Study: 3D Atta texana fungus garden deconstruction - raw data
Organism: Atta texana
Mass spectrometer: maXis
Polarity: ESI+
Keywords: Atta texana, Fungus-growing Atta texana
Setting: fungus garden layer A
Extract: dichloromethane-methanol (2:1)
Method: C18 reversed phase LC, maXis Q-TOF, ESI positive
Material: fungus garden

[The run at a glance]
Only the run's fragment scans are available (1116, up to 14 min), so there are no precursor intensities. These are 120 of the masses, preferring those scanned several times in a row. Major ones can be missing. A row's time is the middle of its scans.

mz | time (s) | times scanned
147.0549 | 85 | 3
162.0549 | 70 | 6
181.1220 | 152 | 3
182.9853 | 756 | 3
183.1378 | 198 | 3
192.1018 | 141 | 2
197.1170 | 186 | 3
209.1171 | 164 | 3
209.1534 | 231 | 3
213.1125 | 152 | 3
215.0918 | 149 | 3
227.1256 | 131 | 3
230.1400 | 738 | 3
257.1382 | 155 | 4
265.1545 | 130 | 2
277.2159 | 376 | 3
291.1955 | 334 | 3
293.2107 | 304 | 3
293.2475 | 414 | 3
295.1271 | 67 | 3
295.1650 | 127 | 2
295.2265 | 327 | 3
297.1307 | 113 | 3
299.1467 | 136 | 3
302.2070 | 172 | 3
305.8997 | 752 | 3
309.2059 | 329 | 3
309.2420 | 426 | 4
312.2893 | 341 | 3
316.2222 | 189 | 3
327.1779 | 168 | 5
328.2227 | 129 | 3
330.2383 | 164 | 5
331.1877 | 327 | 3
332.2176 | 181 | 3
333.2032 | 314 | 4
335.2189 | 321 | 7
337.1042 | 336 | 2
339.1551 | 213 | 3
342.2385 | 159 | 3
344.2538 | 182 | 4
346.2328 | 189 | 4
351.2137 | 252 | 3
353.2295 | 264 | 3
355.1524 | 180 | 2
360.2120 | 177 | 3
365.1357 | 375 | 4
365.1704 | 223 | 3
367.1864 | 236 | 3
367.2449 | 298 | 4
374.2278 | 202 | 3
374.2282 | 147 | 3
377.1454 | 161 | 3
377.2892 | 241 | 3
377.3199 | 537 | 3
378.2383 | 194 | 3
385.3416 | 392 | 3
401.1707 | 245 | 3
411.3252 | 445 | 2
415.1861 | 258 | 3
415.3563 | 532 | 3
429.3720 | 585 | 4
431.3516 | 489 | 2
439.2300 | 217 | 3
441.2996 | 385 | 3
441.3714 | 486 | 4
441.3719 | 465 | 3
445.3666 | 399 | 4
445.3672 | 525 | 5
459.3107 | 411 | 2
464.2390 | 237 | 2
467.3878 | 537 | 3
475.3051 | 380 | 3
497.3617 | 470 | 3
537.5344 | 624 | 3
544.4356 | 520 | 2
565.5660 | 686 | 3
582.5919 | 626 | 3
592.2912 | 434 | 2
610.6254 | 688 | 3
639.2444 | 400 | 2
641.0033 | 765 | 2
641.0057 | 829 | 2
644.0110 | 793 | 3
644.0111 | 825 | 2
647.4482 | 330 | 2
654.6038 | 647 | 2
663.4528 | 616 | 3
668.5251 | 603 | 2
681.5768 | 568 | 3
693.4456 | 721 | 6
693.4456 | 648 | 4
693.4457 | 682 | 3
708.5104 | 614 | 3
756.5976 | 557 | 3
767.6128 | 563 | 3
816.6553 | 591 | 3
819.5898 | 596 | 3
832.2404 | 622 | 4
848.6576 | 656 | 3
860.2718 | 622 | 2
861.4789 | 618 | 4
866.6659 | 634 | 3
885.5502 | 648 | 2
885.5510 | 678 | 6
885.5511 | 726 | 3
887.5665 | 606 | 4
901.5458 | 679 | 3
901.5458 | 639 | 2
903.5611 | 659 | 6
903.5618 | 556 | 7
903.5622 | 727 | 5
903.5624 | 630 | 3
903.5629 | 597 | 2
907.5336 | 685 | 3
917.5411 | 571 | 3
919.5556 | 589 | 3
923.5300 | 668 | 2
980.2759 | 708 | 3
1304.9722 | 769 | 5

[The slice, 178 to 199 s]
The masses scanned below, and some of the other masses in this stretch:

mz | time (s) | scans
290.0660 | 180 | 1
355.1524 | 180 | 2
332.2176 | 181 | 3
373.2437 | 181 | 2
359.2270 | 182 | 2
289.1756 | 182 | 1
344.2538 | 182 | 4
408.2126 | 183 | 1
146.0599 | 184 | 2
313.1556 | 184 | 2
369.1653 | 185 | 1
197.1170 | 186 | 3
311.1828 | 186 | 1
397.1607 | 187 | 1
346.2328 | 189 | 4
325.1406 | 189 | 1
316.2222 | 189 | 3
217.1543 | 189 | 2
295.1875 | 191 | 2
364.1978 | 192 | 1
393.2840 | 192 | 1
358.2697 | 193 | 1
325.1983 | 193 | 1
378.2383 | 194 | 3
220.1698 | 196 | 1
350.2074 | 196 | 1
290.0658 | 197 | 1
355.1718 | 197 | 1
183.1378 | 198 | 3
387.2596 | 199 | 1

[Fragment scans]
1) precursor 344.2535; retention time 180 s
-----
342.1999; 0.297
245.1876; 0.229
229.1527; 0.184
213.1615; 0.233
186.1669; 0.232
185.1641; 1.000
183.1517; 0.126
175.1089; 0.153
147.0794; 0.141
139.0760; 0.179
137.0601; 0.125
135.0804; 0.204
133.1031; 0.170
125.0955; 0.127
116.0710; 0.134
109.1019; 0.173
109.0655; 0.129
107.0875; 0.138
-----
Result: Likely formula C17H33N3O4 ([M+H]+, ion C17H34N3O4+). This scan alone may not settle the call. Estimated probability 0.70.
Peaks: 109.0655 C7H9O+ | 109.1019 C8H13+ | 116.0710 C5H10NO2+ | 125.0955 C8H13O+ | 135.0804 C9H11O+ | 137.0601 C8H9O2+ | 139.0760 C8H11O2+ | 147.0794 C10H11O+ | 185.1641 C10H21N2O+ | 245.1876 C15H23N3+•
Ranked candidates for C17H33N3O4 [M+H]+: Val-Ile-Ile, CCC(C)C(NC(=O)C(NC(=O)C(N)C(C)C)C(C)CC)C(=O)O (0.23) | Val-Leu-Ile, CCC(C)C(NC(=O)C(CC(C)C)NC(=O)C(N)C(C)C)C(=O)O (0.09) | Val-Ile-Leu, CCC(C)C(NC(=O)C(N)C(C)C)C(=O)NC(CC(C)C)C(=O)O (0.03) | other (0.65)

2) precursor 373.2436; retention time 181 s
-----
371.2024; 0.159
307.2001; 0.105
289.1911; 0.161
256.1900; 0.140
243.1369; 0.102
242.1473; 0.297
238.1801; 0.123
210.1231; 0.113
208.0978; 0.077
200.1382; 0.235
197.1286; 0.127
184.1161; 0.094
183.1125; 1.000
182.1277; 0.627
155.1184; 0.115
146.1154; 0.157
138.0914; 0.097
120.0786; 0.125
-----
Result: Tentative composition C17H33N4O5+. This ion alone may not settle the call. Estimated probability 0.88.
Peaks: 138.0914 C8H12NO+ | 155.1184 C8H15N2O+ | 182.1277 C9H16N3O+ | 183.1125 C9H15N2O2+ | 197.1286 C10H17N2O2+ | 200.1382 C9H18N3O2+ | 210.1231 C10H16N3O2+ | 238.1801 C14H24NO2+ | 256.1900 C14H26NO3+

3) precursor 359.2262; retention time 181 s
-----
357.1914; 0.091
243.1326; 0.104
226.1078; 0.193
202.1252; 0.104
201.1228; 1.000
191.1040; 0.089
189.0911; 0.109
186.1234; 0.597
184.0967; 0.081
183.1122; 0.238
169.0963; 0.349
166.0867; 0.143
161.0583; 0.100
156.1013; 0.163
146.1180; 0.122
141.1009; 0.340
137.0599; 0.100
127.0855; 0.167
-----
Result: Low-mass fragments fit 146.1180 C7H16NO2+.

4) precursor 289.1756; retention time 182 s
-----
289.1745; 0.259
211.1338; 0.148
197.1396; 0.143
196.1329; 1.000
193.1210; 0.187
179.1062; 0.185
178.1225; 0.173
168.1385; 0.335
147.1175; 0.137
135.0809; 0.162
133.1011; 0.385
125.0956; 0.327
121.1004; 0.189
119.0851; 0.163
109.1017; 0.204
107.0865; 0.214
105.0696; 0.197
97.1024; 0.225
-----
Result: Candidate ion formulas, none certain: C13H25N2O5+, score 0.23. Low-mass fragments fit 168.1385 C10H18NO+, 147.1175 C11H15+, 119.0851 C9H11+, 109.1017 C8H13+, 105.0696 C8H9+.

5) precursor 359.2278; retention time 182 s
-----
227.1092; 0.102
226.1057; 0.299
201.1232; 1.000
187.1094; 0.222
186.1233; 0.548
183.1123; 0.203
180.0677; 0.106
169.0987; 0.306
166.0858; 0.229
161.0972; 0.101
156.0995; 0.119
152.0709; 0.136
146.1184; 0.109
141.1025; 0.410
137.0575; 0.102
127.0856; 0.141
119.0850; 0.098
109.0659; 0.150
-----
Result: Low-mass fragments fit 152.0709 C8H10NO2+, 141.1025 C7H13N2O+, 119.0850 C9H11+.

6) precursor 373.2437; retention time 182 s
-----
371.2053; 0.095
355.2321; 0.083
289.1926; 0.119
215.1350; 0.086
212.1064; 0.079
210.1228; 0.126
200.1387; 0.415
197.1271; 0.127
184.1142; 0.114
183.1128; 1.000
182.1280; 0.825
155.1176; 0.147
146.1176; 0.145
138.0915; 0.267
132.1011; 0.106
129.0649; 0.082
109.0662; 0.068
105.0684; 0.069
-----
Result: Tentative composition C17H33N4O5+. This ion alone may not settle the call. Estimated probability 0.88.
Peaks: 129.0649 C5H9N2O2+ | 132.1011 C6H14NO2+ | 138.0915 C8H12NO+ | 146.1176 C7H16NO2+ | 155.1176 C8H15N2O+ | 182.1280 C9H16N3O+ | 183.1128 C9H15N2O2+ | 200.1387 C9H18N3O2+ | 210.1228 C10H16N3O2+ | 212.1064 C14H14NO+ | 355.2321 C17H31N4O4+ loss of H2O

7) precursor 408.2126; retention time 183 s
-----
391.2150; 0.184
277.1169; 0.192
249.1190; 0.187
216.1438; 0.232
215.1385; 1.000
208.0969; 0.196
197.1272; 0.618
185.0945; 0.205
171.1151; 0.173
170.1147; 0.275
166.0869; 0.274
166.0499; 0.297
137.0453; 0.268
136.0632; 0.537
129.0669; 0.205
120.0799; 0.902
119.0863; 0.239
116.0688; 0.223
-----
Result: Likely formula C20H29N3O6 ([M+H]+, ion C20H30N3O6+). Estimated probability 0.84.
Peaks: 119.0863 C9H11+ | 120.0799 C8H10N+ | 136.0632 C7H8N2O+• | 137.0453 C4H9O5+ | 166.0499 C8H8NO3+ | 166.0869 C9H12NO2+ | 185.0945 C11H11N3+• | 208.0969 C11H14NO3+ | 215.1385 C10H19N2O3+ | 277.1169 C14H17N2O4+
Ranked candidates for C20H29N3O6 [M+H]+: CC(C)C(NC(=O)C(N)CCCC(=O)O)C(=O)NC(Cc1ccccc1)C(=O)O (in silico) (0.05) | Glu-Ile-Phe, CCC(C)C(NC(=O)C(N)CCC(=O)O)C(=O)NC(Cc1ccccc1)C(=O)O (0.04) | CC(CC(N)C(=O)NC(C(=O)NC(Cc1ccccc1)C(=O)O)C(C)C)C(=O)O (in silico) (0.03) | other (0.88)

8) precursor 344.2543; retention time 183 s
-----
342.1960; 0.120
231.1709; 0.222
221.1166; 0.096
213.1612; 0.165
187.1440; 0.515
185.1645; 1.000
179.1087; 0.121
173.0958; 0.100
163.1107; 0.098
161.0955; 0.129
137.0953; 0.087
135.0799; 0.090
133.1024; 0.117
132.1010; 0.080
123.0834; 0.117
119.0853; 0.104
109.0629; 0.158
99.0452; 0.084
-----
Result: Likely formula C17H33N3O4 ([M+H]+, ion C17H34N3O4+). This scan alone may not settle the call. Estimated probability 0.70.
Peaks: 109.0629 C5H7N3+• | 119.0853 C9H11+ | 132.1010 C6H14NO2+ | 135.0799 C9H11O+ | 137.0953 C9H13O+ | 161.0955 C11H13O+ | 173.0958 C12H13O+ | 185.1645 C10H21N2O+ | 187.1440 C9H19N2O2+ | 231.1709 C11H23N2O3+
Ranked candidates for C17H33N3O4 [M+H]+: Val-Ile-Ile, CCC(C)C(NC(=O)C(NC(=O)C(N)C(C)C)C(C)CC)C(=O)O (0.23) | Val-Leu-Ile, CCC(C)C(NC(=O)C(CC(C)C)NC(=O)C(N)C(C)C)C(=O)O (0.09) | Val-Ile-Leu, CCC(C)C(NC(=O)C(N)C(C)C)C(=O)NC(CC(C)C)C(=O)O (0.03) | other (0.65)

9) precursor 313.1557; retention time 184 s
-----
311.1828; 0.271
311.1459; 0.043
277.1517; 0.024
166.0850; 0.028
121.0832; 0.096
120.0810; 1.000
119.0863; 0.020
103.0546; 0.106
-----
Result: Likely Phe-Phe, NC(Cc1ccccc1)C(=O)NC(Cc1ccccc1)C(=O)O or a close isomer (C18H20N2O3, [M+H]+). Estimated probability 0.74. Likely class: Carboxylic acids and derivatives.
Peaks: 103.0546 C8H7+ | 120.0810 C8H10N+

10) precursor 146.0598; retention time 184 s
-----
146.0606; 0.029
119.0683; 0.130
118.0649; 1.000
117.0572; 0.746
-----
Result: Ion formula C9H8NO+; adduct and structure open. Estimated probability 1.00.
Peaks: 117.0572 C8H7N+• | 118.0649 C8H8N+ loss of CO | 146.0606 C9H8NO+ precursor

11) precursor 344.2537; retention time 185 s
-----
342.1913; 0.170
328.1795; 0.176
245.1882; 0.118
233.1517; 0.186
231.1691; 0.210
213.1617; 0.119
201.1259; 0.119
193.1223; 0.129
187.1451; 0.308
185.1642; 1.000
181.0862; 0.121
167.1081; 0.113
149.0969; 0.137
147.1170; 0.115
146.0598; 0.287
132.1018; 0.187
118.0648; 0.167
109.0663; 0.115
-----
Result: Likely formula C17H33N3O4 ([M+H]+, ion C17H34N3O4+). This scan alone may not settle the call. Estimated probability 0.70.
Peaks: 118.0648 C8H8N+ | 132.1018 C6H14NO2+ | 146.0598 C9H8NO+ | 147.1170 C11H15+ | 149.0969 C10H13O+ | 181.0862 C10H13O3+ | 185.1642 C10H21N2O+ | 231.1691 C11H23N2O3+ | 245.1882 C15H23N3+•
Ranked candidates for C17H33N3O4 [M+H]+: Val-Ile-Ile, CCC(C)C(NC(=O)C(NC(=O)C(N)C(C)C)C(C)CC)C(=O)O (0.23) | Val-Leu-Ile, CCC(C)C(NC(=O)C(CC(C)C)NC(=O)C(N)C(C)C)C(=O)O (0.09) | Val-Ile-Leu, CCC(C)C(NC(=O)C(N)C(C)C)C(=O)NC(CC(C)C)C(=O)O (0.03) | other (0.65)

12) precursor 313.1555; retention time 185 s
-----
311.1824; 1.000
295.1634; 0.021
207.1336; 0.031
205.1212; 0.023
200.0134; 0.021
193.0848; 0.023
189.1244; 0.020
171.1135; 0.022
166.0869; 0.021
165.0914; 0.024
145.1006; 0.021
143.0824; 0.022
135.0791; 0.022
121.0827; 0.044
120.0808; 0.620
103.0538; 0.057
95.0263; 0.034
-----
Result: Ion formula C18H21N2O3+; adduct and structure open. This scan alone may not settle the call. Some main peaks are unassigned, so the spectrum may be mixed.

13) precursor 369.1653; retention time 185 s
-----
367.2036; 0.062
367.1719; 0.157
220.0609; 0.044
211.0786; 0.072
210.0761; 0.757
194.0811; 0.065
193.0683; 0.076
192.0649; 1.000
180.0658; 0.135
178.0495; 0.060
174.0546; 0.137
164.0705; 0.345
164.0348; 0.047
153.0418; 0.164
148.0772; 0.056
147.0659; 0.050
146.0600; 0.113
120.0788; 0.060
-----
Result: Likely formula C17H24N2O7 ([M+H]+, ion C17H25N2O7+). Estimated probability 0.73.
Peaks: 146.0600 C9H8NO+ | 153.0418 C7H7NO3+• | 164.0348 C8H6NO3+ | 164.0705 C9H10NO2+ | 174.0546 C10H8NO2+ | 178.0495 C9H8NO3+ | 180.0658 C9H10NO3+ | 192.0649 C10H10NO3+ | 194.0811 C10H12NO3+ | 210.0761 C10H12NO4+ | 220.0609 C11H10NO4+

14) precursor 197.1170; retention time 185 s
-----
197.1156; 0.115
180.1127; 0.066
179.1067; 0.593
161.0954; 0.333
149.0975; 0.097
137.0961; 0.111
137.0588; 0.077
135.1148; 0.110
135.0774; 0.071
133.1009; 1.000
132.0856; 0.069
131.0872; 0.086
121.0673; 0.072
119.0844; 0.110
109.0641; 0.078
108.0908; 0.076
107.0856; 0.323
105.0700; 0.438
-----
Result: Likely Loliolide, CC1(C)CC(O)CC2(C)OC(=O)C=C12 (C11H16O3, [M+H]+). Estimated probability 0.85.
Peaks: 105.0700 C8H9+ loss of C3H8O3 | 107.0856 C8H11+ loss of C3H6O3 | 109.0641 C7H9O+ loss of C4H8O2 | 137.0588 C8H9O2+ loss of C3H8O | 137.0961 C9H13O+ loss of C2H4O2 | 161.0954 C11H13O+ loss of 2 H2O | 179.1067 C11H15O2+ loss of H2O | 197.1156 C11H17O3+ precursor
Ranked candidates for C11H16O3 [M+H]+: Loliolide, CC1(C)CC(O)CC2(C)OC(=O)C=C12 (0.85) | other (0.15)

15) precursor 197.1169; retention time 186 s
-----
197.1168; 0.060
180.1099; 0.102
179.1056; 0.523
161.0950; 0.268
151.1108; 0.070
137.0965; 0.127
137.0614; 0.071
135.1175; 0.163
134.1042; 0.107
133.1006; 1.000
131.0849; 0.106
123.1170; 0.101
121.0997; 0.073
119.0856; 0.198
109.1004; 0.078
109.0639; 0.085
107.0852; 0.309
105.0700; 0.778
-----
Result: Likely Loliolide, CC1(C)CC(O)CC2(C)OC(=O)C=C12 (C11H16O3, [M+H]+). Estimated probability 0.85.
Peaks: 105.0700 C8H9+ loss of C3H8O3 | 107.0852 C8H11+ loss of C3H6O3 | 109.0639 C7H9O+ loss of C4H8O2 | 109.1004 C8H13+ loss of C3H4O3 | 119.0856 C9H11+ loss of C2H6O3 | 123.1170 C9H15+ loss of C2H2O3 | 131.0849 C10H11+ | 135.1175 C10H15+ loss of CH2O3 | 137.0965 C9H13O+ loss of C2H4O2 | 151.1108 C10H15O+ loss of CH2O2 | 161.0950 C11H13O+ loss of 2 H2O | 179.1056 C11H15O2+ loss of H2O | 197.1168 C11H17O3+ precursor
Ranked candidates for C11H16O3 [M+H]+: Loliolide, CC1(C)CC(O)CC2(C)OC(=O)C=C12 (0.85) | other (0.15)

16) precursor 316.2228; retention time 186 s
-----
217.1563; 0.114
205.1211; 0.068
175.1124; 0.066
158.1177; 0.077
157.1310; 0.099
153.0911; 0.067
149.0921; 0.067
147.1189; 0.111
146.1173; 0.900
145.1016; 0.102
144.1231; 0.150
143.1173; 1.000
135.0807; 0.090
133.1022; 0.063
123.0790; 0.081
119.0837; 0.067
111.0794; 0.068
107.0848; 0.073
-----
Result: Candidate ion formulas, none certain: C15H30N3O4+, score 0.30. Low-mass fragments fit 158.1177 C8H16NO2+, 149.0921 C5H13N2O3+, 107.0848 C8H11+.

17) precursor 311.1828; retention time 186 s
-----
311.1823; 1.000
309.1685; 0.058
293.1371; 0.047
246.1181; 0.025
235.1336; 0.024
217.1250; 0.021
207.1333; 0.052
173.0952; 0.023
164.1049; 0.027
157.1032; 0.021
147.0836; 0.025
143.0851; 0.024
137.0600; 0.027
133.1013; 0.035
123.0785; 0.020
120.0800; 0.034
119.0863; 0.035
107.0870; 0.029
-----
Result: Low-mass fragments fit 143.0851 C11H11+, 120.0800 C8H10N+. Possible markers: 120.0800 (phenylalanine immonium).

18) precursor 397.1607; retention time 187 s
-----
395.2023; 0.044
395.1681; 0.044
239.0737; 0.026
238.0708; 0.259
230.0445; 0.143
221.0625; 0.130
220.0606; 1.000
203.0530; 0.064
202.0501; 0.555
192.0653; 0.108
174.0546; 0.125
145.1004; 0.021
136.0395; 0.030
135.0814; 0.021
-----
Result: Tentative composition C18H25N2O8+. Estimated probability 0.60.
Peaks: 174.0546 C10H8NO2+ | 192.0653 C10H10NO3+ | 202.0501 C11H8NO3+ | 220.0606 C11H10NO4+ | 238.0708 C11H12NO5+

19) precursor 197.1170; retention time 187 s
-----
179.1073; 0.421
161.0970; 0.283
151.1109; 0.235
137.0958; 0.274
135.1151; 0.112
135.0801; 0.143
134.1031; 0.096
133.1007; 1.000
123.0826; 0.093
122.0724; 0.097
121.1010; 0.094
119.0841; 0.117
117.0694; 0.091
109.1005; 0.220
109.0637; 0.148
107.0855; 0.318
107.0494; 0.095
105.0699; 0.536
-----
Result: Likely Loliolide, CC1(C)CC(O)CC2(C)OC(=O)C=C12 (C11H16O3, [M+H]+). Estimated probability 0.84.
Peaks: 105.0699 C8H9+ loss of C3H8O3 | 107.0494 C7H7O+ loss of C4H10O2 | 107.0855 C8H11+ loss of C3H6O3 | 109.0637 C7H9O+ loss of C4H8O2 | 109.1005 C8H13+ loss of C3H4O3 | 117.0694 C9H9+ | 135.0801 C9H11O+ loss of C2H6O2 | 137.0958 C9H13O+ loss of C2H4O2 | 151.1109 C10H15O+ loss of CH2O2 | 179.1073 C11H15O2+ loss of H2O
Ranked candidates for C11H16O3 [M+H]+: Loliolide, CC1(C)CC(O)CC2(C)OC(=O)C=C12 (0.84) | other (0.16)

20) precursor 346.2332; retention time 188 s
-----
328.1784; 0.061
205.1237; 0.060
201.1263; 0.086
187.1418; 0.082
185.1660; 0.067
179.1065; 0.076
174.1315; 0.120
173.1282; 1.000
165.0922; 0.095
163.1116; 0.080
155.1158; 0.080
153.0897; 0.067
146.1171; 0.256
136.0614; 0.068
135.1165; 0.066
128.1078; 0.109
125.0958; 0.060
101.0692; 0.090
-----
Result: Tentative composition C16H32N3O5+. Estimated probability 0.83.
Peaks: 125.0958 C8H13O+ | 128.1078 C7H14NO+ | 135.1165 C10H15+ | 146.1171 C7H16NO2+ | 163.1116 C11H15O+ | 173.1282 C8H17N2O2+ | 179.1065 C11H15O2+ | 201.1263 C14H17O+

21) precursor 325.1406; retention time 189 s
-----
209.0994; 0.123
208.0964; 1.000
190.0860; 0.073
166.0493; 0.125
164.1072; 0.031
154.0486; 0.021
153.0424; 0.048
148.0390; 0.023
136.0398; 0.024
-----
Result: Tentative composition C15H21N2O6+. Estimated probability 0.77. Likely class: Carboxylic acids and derivatives.
Peaks: 166.0493 C8H8NO3+ | 190.0860 C11H12NO2+ | 208.0964 C11H14NO3+
Ranked candidates for C15H20N2O6 [M+H]+: CC(NC(=O)C(Nc1cc(C(=O)O)ccc1O)C(C)C)C(=O)O (in silico) (0.17) | other (0.83)

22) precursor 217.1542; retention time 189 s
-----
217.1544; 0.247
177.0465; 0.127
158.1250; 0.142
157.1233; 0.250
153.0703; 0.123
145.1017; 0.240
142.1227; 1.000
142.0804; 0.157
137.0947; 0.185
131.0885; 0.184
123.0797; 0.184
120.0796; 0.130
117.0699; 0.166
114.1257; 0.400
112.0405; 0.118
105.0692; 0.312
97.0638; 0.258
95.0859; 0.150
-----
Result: Tentative composition C10H21N2O3+.

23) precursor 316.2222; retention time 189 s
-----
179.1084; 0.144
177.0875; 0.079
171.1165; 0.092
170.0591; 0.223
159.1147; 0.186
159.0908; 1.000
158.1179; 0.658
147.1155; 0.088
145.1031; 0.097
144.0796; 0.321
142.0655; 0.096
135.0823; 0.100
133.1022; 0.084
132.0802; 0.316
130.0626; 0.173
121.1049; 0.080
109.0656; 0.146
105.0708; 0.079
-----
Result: Low-mass fragments fit 158.1179 C8H16NO2+.

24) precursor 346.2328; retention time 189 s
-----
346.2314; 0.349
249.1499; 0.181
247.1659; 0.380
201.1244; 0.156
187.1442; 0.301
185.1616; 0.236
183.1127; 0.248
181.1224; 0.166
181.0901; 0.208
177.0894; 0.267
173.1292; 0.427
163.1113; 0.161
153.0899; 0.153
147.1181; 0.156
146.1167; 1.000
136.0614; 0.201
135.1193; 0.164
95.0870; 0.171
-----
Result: Tentative composition C16H32N3O5+. This scan alone may not settle the call. Estimated probability 0.81.
Peaks: 146.1167 C7H16NO2+ | 153.0899 C7H11N3O+• | 163.1113 C11H15O+ | 173.1292 C8H17N2O2+ | 177.0894 C9H11N3O+• | 181.1224 C11H17O2+ | 183.1127 C9H15N2O2+ | 187.1442 C9H19N2O2+ | 247.1659 C11H23N2O4+ loss of C5H9NO | 346.2314 C16H32N3O5+ precursor

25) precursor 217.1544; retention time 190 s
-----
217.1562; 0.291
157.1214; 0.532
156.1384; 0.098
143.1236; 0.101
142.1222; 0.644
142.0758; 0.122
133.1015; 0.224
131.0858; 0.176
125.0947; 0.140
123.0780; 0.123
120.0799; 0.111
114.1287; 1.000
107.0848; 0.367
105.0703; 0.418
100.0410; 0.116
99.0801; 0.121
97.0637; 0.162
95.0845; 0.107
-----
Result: Likely formula C10H20N2O3 ([M+H]+, ion C10H21N2O3+). Estimated probability 0.73. Likely class: Carboxylic acids and derivatives.
Peaks: 95.0845 C7H11+ | 97.0637 C6H9O+ | 99.0801 C6H11O+ | 105.0703 C8H9+ | 107.0848 C8H11+ | 120.0799 C8H10N+ | 142.1222 C8H16NO+ loss of C2H5NO2 | 156.1384 C9H18NO+ loss of CH3NO2 | 157.1214 C9H17O2+ loss of CH4N2O | 217.1562 C10H21N2O3+ precursor

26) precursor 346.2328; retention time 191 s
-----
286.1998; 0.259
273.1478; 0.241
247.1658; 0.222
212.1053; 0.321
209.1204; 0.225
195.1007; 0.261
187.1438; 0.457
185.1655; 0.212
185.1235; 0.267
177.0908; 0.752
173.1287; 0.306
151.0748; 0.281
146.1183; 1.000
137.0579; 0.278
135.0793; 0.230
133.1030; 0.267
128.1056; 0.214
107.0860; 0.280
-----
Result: Tentative composition C16H32N3O5+. This scan alone may not settle the call. Estimated probability 0.81.
Peaks: 107.0860 C8H11+ | 135.0793 C7H9N3+• | 137.0579 C6H7N3O+• | 146.1183 C7H16NO2+ | 151.0748 C9H11O2+ | 173.1287 C8H17N2O2+ | 177.0908 C11H13O2+ | 185.1655 C10H21N2O+ | 187.1438 C9H19N2O2+ | 247.1658 C11H23N2O4+ loss of C5H9NO | 286.1998 C15H28NO4+ loss of CH4N2O

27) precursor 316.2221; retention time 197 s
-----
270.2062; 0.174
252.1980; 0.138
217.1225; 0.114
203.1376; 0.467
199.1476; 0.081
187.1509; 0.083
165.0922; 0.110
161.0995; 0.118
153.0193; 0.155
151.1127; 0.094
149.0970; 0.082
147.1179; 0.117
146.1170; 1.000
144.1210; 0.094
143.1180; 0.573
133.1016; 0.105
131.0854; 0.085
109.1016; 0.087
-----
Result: Low-mass fragments fit 143.1180 C7H15N2O+, 109.1016 C8H13+.

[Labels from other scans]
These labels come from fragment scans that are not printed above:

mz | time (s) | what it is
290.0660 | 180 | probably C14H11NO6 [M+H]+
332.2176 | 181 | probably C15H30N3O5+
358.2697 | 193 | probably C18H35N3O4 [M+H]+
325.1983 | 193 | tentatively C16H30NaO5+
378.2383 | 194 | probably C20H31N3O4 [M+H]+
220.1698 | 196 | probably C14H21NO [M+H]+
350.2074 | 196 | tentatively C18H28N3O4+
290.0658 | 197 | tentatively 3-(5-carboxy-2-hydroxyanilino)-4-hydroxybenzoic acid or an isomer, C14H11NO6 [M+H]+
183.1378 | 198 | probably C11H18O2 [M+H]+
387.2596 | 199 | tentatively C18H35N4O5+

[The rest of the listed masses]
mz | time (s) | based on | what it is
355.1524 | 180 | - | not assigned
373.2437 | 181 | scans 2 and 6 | tentatively C17H33N4O5+
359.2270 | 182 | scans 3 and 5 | not assigned
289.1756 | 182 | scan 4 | not assigned
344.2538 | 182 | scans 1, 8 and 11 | probably C17H33N3O4 [M+H]+
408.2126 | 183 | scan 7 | probably C20H29N3O6 [M+H]+
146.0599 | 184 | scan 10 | C9H8NO+
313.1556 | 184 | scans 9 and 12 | likely Phe-Phe or an isomer, C18H20N2O3 [M+H]+
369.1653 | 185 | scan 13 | probably C17H24N2O7 [M+H]+
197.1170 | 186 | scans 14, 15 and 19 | likely Loliolide, C11H16O3 [M+H]+
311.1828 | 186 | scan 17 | not assigned
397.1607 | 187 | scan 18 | tentatively C18H25N2O8+
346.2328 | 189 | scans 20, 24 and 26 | tentatively C16H32N3O5+
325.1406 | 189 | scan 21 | tentatively C15H21N2O6+
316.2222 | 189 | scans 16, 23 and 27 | not assigned
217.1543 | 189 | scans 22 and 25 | probably C10H20N2O3 [M+H]+
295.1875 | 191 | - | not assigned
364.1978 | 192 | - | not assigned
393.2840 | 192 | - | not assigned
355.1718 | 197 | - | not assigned